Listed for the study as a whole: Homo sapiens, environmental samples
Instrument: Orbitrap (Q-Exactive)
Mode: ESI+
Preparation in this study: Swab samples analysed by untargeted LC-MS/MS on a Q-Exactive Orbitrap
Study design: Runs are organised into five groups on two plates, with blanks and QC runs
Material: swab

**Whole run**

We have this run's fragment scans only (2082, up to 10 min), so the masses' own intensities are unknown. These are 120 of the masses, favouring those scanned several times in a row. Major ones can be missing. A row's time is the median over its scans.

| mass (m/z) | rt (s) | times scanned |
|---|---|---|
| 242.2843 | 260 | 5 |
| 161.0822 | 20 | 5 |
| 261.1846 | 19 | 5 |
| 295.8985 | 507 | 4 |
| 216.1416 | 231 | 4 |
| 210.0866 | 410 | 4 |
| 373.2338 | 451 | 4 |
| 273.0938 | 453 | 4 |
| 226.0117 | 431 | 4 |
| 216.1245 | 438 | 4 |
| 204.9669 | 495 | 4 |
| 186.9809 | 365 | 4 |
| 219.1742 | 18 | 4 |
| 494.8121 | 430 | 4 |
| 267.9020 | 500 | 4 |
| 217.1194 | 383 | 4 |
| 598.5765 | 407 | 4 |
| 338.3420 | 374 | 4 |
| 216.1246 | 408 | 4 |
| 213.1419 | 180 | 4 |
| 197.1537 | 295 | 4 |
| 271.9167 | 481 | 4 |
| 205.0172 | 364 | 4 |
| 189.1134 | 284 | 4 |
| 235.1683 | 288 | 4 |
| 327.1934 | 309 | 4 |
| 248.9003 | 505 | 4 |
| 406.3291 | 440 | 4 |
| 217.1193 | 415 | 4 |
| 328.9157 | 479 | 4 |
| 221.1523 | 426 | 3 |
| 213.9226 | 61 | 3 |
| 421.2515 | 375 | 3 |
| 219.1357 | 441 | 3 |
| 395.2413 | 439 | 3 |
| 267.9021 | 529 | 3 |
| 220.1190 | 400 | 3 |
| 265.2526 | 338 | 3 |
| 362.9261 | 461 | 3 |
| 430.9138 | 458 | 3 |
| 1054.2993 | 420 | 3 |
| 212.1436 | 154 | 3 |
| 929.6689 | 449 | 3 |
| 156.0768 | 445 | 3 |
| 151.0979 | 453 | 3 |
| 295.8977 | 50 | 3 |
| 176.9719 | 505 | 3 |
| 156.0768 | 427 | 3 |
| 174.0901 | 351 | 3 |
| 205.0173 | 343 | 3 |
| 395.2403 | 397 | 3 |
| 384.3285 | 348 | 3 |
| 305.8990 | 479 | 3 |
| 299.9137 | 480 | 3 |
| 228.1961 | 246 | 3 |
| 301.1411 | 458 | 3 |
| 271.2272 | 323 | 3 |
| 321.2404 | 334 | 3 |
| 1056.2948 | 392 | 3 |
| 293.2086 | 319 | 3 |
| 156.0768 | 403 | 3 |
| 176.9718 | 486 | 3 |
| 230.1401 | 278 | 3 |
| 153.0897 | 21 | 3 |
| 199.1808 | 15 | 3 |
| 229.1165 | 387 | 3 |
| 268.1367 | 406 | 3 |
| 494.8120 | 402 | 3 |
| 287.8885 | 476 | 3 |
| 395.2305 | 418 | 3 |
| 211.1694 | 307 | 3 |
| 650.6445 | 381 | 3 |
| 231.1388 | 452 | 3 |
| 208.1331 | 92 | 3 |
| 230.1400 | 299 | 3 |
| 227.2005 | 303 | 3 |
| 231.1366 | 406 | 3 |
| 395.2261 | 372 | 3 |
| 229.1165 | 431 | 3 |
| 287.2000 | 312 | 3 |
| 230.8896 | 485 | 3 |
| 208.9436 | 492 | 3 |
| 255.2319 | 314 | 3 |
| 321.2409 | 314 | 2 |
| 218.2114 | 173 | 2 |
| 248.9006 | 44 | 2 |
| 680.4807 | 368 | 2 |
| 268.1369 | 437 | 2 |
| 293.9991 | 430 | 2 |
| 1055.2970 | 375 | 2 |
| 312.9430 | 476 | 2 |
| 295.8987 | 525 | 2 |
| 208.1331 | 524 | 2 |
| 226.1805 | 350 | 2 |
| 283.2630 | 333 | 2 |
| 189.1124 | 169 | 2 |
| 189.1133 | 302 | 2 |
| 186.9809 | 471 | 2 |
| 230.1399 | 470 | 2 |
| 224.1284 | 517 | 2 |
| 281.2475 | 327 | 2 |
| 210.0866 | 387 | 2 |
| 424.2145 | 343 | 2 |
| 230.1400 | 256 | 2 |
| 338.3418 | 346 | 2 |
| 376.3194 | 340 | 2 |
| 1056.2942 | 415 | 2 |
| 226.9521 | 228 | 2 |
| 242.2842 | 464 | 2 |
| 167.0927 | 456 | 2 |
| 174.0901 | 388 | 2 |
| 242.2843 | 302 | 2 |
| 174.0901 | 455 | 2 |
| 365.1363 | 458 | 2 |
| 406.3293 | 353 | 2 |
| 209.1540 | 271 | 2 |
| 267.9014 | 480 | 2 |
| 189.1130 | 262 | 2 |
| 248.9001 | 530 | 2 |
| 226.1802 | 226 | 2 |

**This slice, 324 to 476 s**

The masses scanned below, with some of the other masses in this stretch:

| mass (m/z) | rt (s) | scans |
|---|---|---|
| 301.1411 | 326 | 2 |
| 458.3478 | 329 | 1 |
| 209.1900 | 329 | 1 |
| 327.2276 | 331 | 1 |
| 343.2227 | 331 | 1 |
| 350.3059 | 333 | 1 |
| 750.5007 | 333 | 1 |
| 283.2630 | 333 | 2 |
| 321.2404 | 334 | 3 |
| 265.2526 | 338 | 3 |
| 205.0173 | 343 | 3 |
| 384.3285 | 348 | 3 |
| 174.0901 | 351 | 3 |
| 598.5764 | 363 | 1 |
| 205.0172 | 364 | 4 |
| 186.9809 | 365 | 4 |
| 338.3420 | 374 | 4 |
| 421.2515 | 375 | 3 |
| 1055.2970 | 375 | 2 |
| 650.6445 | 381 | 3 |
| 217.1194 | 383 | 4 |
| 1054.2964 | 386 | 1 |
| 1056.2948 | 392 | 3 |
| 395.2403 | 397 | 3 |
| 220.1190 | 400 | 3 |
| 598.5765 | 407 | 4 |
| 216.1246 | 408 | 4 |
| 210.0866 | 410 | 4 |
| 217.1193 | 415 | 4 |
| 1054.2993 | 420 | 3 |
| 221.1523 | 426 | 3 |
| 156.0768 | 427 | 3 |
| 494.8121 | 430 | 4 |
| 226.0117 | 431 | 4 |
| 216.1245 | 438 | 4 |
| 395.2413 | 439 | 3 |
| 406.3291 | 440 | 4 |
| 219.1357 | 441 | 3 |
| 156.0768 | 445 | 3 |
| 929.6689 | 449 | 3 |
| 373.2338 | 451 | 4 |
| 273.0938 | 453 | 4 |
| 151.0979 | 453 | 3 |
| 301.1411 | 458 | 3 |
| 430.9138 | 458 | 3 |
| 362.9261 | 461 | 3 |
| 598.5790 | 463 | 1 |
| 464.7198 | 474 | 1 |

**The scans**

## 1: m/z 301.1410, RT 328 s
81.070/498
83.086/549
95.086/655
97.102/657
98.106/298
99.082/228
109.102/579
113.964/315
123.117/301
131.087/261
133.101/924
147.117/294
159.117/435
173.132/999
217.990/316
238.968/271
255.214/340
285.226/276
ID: By mass alone: 173.132 C13H17+, 133.101 C10H13+, 123.117 C9H15+, 109.102 C8H13+, 97.102 C7H13+, 95.086 C7H11+, 83.086 C6H11+, 81.070 C6H9+. No formula scored well. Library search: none.

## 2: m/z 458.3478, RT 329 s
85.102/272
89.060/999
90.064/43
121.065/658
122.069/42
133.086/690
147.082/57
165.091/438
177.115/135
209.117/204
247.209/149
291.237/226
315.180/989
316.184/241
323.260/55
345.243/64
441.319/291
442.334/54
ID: Ion C25H48NO6+, likely [M+NH4]+ of C25H44O6; structure open. Estimated probability 0.98.
Annotated peaks:
- m/z 345.243 C22H33O3+
- m/z 323.260 C20H35O3+ (C5H13NO3 lost)
- m/z 315.180 C16H27O6+ (C9H21N lost)
- m/z 209.117 C12H17O3+
- m/z 165.091 C10H13O2+
- m/z 147.082 C10H11O+
- m/z 121.065 C8H9O+
- m/z 85.102 C6H13+
Candidates for C25H44O6 [M+NH4]+, with the chance of each:
- CCCCCCC(C)(C)c1ccc(OCCOCCOCCOCCOCCO)cc1 (28%)
- CCCCCCCCCc1ccc(OCCOCCOCCOCCOCCO)cc1 (14%)
- something else (58%)

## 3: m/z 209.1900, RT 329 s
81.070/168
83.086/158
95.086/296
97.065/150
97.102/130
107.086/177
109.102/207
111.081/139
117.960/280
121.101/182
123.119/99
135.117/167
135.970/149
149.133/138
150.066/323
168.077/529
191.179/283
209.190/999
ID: Composition C14H25O+; not identified further. Estimated probability 1.00.
Annotated peaks:
- m/z 209.190 precursor
- m/z 191.179 C14H23+ (H2O lost)
- m/z 149.133 C11H17+ (C3H8O lost)
- m/z 135.117 C10H15+ (C4H10O lost)
- m/z 121.101 C9H13+ (C5H12O lost)
- m/z 111.081 C7H11O+ (C7H14 lost)
- m/z 109.102 C8H13+ (C6H12O lost)
- m/z 107.086 C8H11+ (C6H14O lost)
- m/z 97.102 C7H13+ (C7H12O lost)
- m/z 97.065 C6H9O+ (C8H16 lost)
- m/z 95.086 C7H11+ (C7H14O lost)
- m/z 83.086 C6H11+ (C8H14O lost)
- m/z 81.070 C6H9+ (C8H16O lost)

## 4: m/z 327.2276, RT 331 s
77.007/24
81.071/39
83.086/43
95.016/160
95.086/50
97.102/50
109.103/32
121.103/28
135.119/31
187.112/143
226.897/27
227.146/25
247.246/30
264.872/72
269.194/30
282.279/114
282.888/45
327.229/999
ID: Ion formula probably C17H31N2O4+. This spectrum alone may not be enough to confirm it.

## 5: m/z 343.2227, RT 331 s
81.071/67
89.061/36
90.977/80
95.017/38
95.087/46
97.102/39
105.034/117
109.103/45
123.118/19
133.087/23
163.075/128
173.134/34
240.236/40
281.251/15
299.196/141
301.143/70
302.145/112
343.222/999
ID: Ion formula probably C17H31N2O5+. This scan alone may not settle the call.

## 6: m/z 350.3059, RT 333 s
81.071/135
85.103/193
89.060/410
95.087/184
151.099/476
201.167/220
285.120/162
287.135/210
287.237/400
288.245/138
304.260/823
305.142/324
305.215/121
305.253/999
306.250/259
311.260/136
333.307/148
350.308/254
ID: Ion C22H40NO2+, likely [M+NH4]+ of C22H36O2; structure open.

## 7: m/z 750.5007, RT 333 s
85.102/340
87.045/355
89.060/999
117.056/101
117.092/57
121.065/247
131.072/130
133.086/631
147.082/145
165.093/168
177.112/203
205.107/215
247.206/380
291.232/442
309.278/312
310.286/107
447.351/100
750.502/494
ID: Tentatively CCCCCCCCCc1ccc(OCCOCCOCCOCCOCCOCCOCCOCCOCCOCCOCCC(=O)O)cc1 or a related isomer (C38H68O13, [M+NH4]+). Estimated probability 0.51.
Annotated peaks:
- m/z 750.502 precursor
- m/z 291.232 C19H31O2+
- m/z 247.206 C17H27O+
- m/z 205.107 C9H17O5+
- m/z 177.112 C8H17O4+
- m/z 133.086 C6H13O3+
- m/z 131.072 C6H11O3+
- m/z 121.065 C8H9O+
- m/z 117.092 C6H13O2+
- m/z 117.056 C5H9O3+
- m/z 89.060 C4H9O2+
- m/z 87.045 C4H7O2+
- m/z 85.102 C6H13+
Candidates for C38H68O13 [M+NH4]+, with the chance of each:
- CCCCCCCCCc1ccc(OCCOCCOCCOCCOCCOCCOCCOCCOCCOCCOCCC(=O)O)cc1 (28%)
- CCCCCCCCCc1ccc(OCCOCCOCCOCCOCCOCCOCCOCCOCCOCCOCC(=O)OC)cc1 (6%)
- something else (66%)

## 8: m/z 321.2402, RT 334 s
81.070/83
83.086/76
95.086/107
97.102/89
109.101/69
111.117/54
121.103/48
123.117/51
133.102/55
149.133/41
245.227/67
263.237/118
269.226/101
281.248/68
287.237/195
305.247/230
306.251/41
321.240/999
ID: Ion C18H34NaO3+, likely [M+Na]+ of C18H34O3; structure open.

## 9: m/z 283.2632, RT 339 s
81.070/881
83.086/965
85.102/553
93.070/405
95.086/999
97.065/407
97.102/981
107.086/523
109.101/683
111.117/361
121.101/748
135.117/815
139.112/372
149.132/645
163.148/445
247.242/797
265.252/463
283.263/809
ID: [M+H]+ of C18H34O2. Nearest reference: FA 18:1; the fit is partial. Class: fatty acid.
Annotated peaks:
- m/z 283.263 precursor
- m/z 149.132 C11H17+
- m/z 139.112 C9H15O+ (C9H20O lost)
- m/z 135.117 C10H15+
- m/z 121.101 C9H13+
- m/z 111.117 C8H15+ (C10H20O2 lost)
- m/z 109.101 C8H13+ (C10H22O2 lost)
- m/z 107.086 C8H11+
- m/z 97.102 C7H13+ (C11H22O2 lost)
- m/z 97.065 C6H9O+ (C12H26O lost)
- m/z 95.086 C7H11+ (C11H24O2 lost)
- m/z 93.070 C7H9+
- m/z 85.102 C6H13+ (C12H22O2 lost)
- m/z 83.086 C6H11+
- m/z 81.070 C6H9+

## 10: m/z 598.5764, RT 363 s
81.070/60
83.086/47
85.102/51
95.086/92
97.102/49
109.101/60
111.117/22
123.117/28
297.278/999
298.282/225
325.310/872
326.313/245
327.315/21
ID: Composition C37H76NO4+; not identified further.

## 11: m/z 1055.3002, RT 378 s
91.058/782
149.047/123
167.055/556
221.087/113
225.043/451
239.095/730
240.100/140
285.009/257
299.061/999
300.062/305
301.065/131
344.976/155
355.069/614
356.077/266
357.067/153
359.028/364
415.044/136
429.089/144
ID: Reads as siloxane background ion. Estimated probability 0.95.

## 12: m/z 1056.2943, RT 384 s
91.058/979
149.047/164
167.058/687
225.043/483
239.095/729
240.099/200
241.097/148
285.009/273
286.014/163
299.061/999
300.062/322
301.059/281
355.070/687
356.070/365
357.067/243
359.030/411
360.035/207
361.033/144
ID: Reads as siloxane background ion. Estimated probability 0.95.

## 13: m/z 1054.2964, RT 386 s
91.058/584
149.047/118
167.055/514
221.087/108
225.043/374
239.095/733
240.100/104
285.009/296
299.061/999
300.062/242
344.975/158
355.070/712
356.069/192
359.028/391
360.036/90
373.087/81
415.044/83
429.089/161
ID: Reads as siloxane background ion. Estimated probability 0.95.

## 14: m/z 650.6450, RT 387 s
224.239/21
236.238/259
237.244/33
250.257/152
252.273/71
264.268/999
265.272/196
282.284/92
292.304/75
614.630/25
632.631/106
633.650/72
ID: Ion C42H84NO3+, likely [M+H]+ of C42H83NO3; structure open. Estimated probability 0.86. Class: Sphingolipids. This scan alone may not settle the call.
Annotated peaks:
- m/z 264.268 C18H34N+
- m/z 236.238 C16H30N+

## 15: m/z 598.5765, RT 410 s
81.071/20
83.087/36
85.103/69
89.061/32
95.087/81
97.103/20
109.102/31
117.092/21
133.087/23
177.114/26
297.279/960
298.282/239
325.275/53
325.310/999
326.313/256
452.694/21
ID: Composition C37H76NO4+; not identified further.

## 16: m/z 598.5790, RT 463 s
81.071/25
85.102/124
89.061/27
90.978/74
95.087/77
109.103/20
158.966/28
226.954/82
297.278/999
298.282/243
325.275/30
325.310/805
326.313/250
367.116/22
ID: Composition C37H76NO4+; not identified further.

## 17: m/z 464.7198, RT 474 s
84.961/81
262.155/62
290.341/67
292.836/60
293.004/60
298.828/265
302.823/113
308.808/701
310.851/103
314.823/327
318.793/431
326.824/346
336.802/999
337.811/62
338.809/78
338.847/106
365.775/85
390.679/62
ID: Reads as inorganic or metal-containing ion. Estimated probability 0.80.

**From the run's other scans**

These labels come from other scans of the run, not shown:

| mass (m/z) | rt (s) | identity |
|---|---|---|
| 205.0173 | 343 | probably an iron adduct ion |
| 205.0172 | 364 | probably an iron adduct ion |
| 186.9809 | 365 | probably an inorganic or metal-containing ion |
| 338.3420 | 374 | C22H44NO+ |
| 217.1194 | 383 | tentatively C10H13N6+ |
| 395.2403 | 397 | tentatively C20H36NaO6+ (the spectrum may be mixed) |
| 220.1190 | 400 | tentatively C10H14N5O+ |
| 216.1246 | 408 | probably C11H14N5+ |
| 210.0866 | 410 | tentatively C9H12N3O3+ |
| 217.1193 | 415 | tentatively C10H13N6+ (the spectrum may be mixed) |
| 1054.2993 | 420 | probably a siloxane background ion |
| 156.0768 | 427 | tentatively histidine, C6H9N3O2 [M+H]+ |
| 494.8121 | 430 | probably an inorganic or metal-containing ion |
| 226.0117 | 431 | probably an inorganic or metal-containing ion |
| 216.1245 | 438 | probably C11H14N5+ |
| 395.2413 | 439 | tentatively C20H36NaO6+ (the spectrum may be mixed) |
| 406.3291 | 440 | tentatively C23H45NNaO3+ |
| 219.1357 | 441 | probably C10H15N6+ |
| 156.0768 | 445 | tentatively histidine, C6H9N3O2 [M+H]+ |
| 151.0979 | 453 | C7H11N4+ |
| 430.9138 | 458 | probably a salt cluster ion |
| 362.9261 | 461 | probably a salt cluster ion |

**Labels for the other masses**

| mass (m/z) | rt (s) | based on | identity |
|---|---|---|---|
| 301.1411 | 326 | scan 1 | no label |
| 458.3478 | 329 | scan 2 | probably C25H44O6 [M+NH4]+ |
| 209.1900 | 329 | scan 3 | C14H25O+ |
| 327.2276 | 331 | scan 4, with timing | tentatively C17H31N2O4+, though it may just be [M+2Na-H]+ of the molecule that gives 283.2630 (tentatively FA 18:1 or an isomer) |
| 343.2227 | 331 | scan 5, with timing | tentatively C17H31N2O5+, though it may just be [M+2Na-H]+ of the molecule that gives 321.2404 (C18H34O3) |
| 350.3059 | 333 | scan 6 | probably C22H36O2 [M+NH4]+ |
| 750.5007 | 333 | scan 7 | tentatively CCCCCCCCCc1ccc(OCCOCCOCCOCCOCCOCCOCCOCCOCCOCCOCCC(=O)O)cc1 or an isomer, C38H68O13 [M+NH4]+, usually a lab contaminant |
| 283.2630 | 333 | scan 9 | tentatively FA 18:1 or an isomer, C18H34O2 [M+H]+ |
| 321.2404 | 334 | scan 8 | probably C18H34O3 [M+Na]+ |
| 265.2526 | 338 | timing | probably [M+H-H2O]+ of the molecule that gives 283.2630 (tentatively FA 18:1 or an isomer) |
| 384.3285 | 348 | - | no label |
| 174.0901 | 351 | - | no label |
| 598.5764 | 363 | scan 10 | probably C37H76NO4+ |
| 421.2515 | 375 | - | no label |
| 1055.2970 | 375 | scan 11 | probably a siloxane background ion |
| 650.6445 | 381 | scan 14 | probably C42H83NO3 [M+H]+ |
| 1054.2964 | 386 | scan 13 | probably a siloxane background ion |
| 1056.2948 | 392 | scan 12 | probably a siloxane background ion |
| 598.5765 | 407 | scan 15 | probably C37H76NO4+ |
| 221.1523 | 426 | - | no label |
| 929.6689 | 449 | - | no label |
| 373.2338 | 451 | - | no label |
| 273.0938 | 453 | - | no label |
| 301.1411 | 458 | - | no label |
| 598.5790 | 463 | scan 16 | probably C37H76NO4+ |
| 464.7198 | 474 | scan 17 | probably an inorganic or metal-containing ion |

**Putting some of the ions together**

- At 333 s, 2 masses probably come from one molecule, tentatively FA 18:1 or an isomer (C18H34O2): 283.2630 [M+H]+ and 265.2526 [M+H-H2O]+.